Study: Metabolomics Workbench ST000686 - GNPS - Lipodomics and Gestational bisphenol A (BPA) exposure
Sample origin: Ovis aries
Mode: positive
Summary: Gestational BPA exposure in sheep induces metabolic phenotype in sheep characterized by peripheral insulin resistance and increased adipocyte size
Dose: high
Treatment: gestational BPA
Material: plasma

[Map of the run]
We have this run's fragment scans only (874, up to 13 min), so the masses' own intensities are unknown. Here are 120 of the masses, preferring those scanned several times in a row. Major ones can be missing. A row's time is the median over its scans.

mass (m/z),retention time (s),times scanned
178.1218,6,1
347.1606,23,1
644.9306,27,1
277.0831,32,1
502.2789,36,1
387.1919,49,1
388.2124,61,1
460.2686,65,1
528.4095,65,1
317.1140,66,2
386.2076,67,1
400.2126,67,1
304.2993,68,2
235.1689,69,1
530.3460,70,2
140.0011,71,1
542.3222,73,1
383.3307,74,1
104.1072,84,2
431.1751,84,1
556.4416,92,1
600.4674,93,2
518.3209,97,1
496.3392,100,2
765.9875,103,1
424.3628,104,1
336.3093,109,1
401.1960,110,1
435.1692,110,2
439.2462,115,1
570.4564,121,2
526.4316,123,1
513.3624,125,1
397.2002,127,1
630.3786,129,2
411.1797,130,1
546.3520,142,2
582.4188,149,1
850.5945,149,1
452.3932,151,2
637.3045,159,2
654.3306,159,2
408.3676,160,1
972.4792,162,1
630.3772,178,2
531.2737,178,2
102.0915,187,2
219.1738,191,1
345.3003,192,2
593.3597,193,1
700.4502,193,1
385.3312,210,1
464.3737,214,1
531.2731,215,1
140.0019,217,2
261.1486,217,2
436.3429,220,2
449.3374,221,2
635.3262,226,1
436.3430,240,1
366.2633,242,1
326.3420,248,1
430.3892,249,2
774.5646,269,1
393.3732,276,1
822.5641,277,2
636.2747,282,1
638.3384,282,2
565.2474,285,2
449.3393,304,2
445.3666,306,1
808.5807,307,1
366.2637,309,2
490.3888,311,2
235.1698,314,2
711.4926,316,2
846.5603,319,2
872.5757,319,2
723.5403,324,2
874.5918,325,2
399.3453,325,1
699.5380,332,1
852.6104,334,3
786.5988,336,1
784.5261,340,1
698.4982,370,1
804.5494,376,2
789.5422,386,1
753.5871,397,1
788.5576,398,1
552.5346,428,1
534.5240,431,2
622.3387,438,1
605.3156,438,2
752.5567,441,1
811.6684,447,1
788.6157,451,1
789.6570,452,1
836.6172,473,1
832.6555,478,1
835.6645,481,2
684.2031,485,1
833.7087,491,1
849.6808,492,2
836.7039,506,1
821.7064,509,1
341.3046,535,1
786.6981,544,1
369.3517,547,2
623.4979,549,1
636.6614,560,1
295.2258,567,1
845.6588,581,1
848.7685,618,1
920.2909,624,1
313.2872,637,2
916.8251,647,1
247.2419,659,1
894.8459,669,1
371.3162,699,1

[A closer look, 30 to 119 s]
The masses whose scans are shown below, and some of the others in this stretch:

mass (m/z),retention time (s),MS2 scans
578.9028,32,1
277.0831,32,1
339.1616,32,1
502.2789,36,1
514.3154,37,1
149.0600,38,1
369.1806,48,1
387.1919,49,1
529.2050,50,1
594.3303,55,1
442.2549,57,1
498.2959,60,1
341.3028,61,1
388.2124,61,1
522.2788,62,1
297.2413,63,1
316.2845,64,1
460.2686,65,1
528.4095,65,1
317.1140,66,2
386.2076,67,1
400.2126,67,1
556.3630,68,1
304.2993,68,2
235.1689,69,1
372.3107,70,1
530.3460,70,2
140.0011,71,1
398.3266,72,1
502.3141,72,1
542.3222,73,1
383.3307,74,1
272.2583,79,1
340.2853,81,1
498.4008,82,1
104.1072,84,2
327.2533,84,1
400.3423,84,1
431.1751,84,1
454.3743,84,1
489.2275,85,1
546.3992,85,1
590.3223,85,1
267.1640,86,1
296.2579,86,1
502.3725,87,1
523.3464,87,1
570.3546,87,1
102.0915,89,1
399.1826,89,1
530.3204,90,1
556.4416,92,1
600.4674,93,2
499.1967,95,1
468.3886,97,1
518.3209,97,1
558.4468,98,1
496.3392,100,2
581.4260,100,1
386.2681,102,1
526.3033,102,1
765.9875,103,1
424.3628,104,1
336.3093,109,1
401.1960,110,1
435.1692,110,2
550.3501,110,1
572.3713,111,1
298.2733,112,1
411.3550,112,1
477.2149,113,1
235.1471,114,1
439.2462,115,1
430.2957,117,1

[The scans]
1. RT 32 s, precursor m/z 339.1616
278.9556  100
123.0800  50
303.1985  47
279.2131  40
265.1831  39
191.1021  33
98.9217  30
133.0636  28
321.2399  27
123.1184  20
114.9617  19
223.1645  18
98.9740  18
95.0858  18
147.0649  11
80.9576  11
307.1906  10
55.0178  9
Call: Small ions: 95.0858 C7H11+, 55.0178 C3H3O+. Formula: undetermined. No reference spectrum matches.

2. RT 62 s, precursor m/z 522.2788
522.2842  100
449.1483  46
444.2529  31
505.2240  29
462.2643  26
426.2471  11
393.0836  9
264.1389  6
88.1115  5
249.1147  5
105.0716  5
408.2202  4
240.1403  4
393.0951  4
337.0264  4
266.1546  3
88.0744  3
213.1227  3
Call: Small ions: 88.1115 C5H14N+, 88.0744 C4H10NO+. Formula: undetermined. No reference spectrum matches.

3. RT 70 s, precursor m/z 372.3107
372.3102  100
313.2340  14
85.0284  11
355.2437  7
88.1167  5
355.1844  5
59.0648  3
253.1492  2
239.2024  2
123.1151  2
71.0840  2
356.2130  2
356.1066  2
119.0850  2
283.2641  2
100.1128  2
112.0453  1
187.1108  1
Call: The ion is C21H42NO4+.

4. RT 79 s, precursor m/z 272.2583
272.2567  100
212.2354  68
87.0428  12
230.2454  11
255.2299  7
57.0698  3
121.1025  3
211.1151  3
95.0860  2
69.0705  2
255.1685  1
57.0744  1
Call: C16H34NO2+; most likely C16H33NO2 as [M+H]+. No structure assigned.
Possible structures for C16H33NO2 [M+H]+ (probability):
- 0.13 CCCCCCCCCCCCNCCOC(C)=O (in silico)
- 0.87 none of these

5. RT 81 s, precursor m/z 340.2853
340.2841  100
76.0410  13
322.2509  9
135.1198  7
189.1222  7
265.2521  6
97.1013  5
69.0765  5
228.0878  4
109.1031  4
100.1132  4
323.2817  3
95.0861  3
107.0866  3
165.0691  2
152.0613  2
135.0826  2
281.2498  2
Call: Losses from the precursor: C2H5NO2 to 265.2521. The ion is C20H38NO3+.

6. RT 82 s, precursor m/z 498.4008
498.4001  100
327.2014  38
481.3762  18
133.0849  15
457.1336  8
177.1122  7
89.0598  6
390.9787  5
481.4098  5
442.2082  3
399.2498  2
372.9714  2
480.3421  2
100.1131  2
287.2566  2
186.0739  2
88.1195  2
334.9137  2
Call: [M+NH4]+ of C25H52O8; a weak lead is CCCCCCCCCCCOCCOCCOCCOCCOCCOCCOCCO or something close to it. Likely class: Organooxygen compounds. A better scan would help confirm this.

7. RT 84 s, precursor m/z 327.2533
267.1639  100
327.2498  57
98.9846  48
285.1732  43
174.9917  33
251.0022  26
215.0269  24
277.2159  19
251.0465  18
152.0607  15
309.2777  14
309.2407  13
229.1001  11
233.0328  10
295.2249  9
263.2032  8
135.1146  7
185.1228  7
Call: Losses from the precursor: H2O to 309.2407. Ion formula probably C19H35O4+. A better scan would help confirm this.

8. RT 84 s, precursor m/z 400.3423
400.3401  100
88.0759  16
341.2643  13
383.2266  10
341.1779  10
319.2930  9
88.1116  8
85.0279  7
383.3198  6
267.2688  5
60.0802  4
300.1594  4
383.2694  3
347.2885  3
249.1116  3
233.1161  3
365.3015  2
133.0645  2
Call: Fragments are those of a acylcarnitine. Mass fits CAR 16:0, C23H45NO4, as [M+H]+.

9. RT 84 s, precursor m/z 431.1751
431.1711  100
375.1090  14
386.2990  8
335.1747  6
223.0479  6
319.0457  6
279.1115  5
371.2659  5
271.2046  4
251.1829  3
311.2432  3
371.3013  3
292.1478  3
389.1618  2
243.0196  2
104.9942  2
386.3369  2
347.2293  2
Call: Losses from the precursor: C2H2O to 389.1618. Formula: undetermined. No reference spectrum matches.

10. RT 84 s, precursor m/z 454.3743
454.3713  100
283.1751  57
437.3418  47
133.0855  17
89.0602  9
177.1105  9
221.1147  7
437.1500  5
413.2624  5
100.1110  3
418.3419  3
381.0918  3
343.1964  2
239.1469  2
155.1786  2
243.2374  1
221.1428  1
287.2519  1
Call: Small ions: 100.1110 C6H14N+, 89.0602 C4H9O2+. Formula: undetermined. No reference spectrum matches.

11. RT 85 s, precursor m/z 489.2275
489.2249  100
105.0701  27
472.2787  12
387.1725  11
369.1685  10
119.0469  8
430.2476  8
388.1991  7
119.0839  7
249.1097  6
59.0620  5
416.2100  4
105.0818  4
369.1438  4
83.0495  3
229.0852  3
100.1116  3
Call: Small ions: 105.0701 C8H9+, 100.1116 C6H14N+, 83.0495 C5H7O+. Formula: undetermined. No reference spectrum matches.

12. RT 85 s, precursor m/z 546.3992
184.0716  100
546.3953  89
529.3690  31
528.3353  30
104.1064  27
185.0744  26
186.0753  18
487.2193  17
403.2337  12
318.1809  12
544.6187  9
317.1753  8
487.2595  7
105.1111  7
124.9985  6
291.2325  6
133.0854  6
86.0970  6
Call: Losses from the precursor: NH3 to 529.3690. Small ions: 104.1064 C5H14NO+, 86.0970 C5H12N+. Formula: undetermined. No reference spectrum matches.

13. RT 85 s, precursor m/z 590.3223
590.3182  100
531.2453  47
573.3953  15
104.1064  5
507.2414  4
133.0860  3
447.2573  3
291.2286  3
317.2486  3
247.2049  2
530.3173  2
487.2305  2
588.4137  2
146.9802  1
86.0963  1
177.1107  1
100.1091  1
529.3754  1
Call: Losses from the precursor: C3H9N to 531.2453. Likely the lipid LPC 22:6 (C30H50NO7P, [M+Na]+).

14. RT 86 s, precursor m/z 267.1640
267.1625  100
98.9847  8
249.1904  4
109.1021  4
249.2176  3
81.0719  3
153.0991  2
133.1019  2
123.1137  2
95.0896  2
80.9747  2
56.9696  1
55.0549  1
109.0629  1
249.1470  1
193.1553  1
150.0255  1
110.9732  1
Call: Small ions: 133.1019 C10H13+, 55.0549 C4H7+. Formula: undetermined. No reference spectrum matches.

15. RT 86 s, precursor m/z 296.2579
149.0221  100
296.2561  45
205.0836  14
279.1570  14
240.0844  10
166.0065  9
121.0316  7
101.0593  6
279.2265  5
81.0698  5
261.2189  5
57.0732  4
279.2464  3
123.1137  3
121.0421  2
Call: Ion formula probably C18H34NO2+. This spectrum alone may not be enough to confirm it. Much of the strong signal is not assigned to this ion.

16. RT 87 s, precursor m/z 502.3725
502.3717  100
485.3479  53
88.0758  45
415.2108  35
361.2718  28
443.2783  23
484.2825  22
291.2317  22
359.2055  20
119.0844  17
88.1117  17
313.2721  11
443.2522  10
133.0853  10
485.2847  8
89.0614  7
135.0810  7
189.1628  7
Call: Ion formula probably C27H52NO7+. A better scan would help confirm this.

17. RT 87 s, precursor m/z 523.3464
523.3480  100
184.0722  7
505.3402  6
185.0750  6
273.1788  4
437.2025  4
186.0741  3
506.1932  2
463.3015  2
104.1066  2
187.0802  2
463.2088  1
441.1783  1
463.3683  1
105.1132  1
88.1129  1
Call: Small ions: 105.1132 C3H13N4+, 104.1066 C5H14NO+, 88.1129 C5H14N+. Formula: undetermined. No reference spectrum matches.

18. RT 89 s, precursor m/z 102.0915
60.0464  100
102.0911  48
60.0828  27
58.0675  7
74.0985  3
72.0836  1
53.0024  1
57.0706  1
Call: Ion formula probably C5H12NO+.

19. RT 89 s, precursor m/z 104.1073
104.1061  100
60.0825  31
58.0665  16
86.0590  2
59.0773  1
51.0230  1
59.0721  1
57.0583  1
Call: Losses from the precursor: C2H6O to 58.0665. Ion formula probably C5H14NO+. A better scan would help confirm this.

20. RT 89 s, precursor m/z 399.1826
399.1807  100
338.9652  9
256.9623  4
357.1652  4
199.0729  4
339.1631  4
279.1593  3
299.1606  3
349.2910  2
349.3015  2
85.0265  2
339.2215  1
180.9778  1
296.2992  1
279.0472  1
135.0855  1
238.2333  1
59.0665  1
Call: Formula: undetermined. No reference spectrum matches.

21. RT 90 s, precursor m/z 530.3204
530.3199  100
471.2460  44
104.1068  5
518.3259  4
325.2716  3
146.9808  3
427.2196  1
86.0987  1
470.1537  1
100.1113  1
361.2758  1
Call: Losses from the precursor: C3H9N to 471.2460. C25H50NNaO7P+; most likely C25H50NO7P as [M+Na]+. No structure assigned. Likely class: Glycerophospholipids.

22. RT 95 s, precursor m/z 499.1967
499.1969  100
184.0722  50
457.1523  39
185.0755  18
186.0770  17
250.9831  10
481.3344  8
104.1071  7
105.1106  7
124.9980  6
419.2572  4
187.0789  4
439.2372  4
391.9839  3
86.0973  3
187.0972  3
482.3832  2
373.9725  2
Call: Small ions: 104.1071 C5H14NO+, 86.0973 C5H12N+. Formula: undetermined. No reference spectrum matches.

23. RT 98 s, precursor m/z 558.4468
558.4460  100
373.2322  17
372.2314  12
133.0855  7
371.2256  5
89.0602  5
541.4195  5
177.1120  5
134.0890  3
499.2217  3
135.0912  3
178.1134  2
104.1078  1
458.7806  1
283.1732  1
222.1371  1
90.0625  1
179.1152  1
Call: Losses from the precursor: NH3 to 541.4195. Small ions: 135.0912 C8H11N2+, 89.0602 C4H9O2+. Formula: undetermined. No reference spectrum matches.

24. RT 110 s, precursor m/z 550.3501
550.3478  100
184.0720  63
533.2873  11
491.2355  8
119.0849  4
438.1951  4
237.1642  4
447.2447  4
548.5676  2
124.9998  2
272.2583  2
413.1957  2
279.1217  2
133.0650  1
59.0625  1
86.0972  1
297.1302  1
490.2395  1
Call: The ion is C27H53NO8P+. Likely class: Glycerophospholipids.

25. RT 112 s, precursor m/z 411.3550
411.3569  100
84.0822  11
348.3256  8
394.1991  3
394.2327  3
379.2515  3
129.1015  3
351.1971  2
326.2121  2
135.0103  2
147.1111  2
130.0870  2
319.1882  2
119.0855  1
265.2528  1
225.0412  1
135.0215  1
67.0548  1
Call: Small ions: 119.0855 C9H11+, 67.0548 C5H7+. Formula: undetermined. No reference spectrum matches.

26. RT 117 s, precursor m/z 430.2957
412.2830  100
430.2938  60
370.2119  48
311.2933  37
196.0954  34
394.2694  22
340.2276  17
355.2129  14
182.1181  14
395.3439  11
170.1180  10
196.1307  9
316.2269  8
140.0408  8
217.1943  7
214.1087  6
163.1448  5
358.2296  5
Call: Ion formula probably C26H40NO4+.

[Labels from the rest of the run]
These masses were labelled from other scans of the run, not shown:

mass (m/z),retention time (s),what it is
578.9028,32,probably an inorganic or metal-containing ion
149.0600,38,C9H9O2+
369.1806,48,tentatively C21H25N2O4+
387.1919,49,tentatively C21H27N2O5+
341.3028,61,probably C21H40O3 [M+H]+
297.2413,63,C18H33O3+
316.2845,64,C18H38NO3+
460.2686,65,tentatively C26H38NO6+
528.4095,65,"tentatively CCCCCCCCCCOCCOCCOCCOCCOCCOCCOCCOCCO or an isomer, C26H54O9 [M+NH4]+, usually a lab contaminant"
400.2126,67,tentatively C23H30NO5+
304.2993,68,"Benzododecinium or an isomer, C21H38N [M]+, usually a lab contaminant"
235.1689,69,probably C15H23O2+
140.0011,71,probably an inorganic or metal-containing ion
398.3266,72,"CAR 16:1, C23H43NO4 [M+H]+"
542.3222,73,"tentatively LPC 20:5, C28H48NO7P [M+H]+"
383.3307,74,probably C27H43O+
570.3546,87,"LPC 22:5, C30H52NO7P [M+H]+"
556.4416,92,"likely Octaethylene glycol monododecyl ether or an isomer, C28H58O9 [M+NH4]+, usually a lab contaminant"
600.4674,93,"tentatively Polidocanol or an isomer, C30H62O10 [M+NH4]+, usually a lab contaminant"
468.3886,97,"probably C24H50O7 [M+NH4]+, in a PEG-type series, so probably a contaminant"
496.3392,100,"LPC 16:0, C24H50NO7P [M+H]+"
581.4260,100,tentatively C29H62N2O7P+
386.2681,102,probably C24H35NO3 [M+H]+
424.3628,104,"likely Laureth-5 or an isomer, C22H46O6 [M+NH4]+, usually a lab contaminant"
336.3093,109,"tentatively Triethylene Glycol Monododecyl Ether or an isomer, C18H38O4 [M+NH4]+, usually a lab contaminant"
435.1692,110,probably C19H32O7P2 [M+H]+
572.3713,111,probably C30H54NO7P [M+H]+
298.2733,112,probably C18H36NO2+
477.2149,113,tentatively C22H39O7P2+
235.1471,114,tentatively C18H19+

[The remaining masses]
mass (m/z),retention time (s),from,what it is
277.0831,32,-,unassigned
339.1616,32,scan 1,unassigned
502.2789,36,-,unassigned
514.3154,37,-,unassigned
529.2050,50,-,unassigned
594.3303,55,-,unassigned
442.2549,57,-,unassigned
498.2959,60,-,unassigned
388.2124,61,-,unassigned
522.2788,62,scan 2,unassigned
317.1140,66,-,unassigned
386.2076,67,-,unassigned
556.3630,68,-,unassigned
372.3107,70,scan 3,probably C21H42NO4+
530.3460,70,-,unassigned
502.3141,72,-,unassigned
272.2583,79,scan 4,probably C16H33NO2 [M+H]+
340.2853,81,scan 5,probably C20H38NO3+
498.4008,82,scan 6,"tentatively CCCCCCCCCCCOCCOCCOCCOCCOCCOCCOCCO or an isomer, C25H52O8 [M+NH4]+, usually a lab contaminant"
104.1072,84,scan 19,tentatively C5H14NO+
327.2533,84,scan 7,tentatively C19H35O4+
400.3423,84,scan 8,"CAR 16:0, C23H45NO4 [M+H]+"
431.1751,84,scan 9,unassigned
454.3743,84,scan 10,unassigned
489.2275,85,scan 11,unassigned
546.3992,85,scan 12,unassigned
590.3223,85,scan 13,"likely LPC 22:6, C30H50NO7P [M+Na]+"
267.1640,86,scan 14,unassigned
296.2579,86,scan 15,tentatively C18H34NO2+ (the spectrum may be mixed)
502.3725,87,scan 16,tentatively C27H52NO7+
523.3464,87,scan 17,unassigned
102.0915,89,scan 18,tentatively C5H12NO+
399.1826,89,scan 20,unassigned
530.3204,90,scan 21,probably C25H50NO7P [M+Na]+
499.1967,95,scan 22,unassigned
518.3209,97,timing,probably [M+Na]+ of the molecule that gives 496.3392 (LPC 16:0)
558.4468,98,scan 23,unassigned
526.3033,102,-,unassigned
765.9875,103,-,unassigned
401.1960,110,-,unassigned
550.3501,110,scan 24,C27H53NO8P+
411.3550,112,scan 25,unassigned
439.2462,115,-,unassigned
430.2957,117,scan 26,tentatively C26H40NO4+

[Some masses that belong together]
- At 100 s, 2 masses probably come from one molecule, LPC 16:0 (C24H50NO7P): 496.3392 [M+H]+ and 518.3209 [M+Na]+.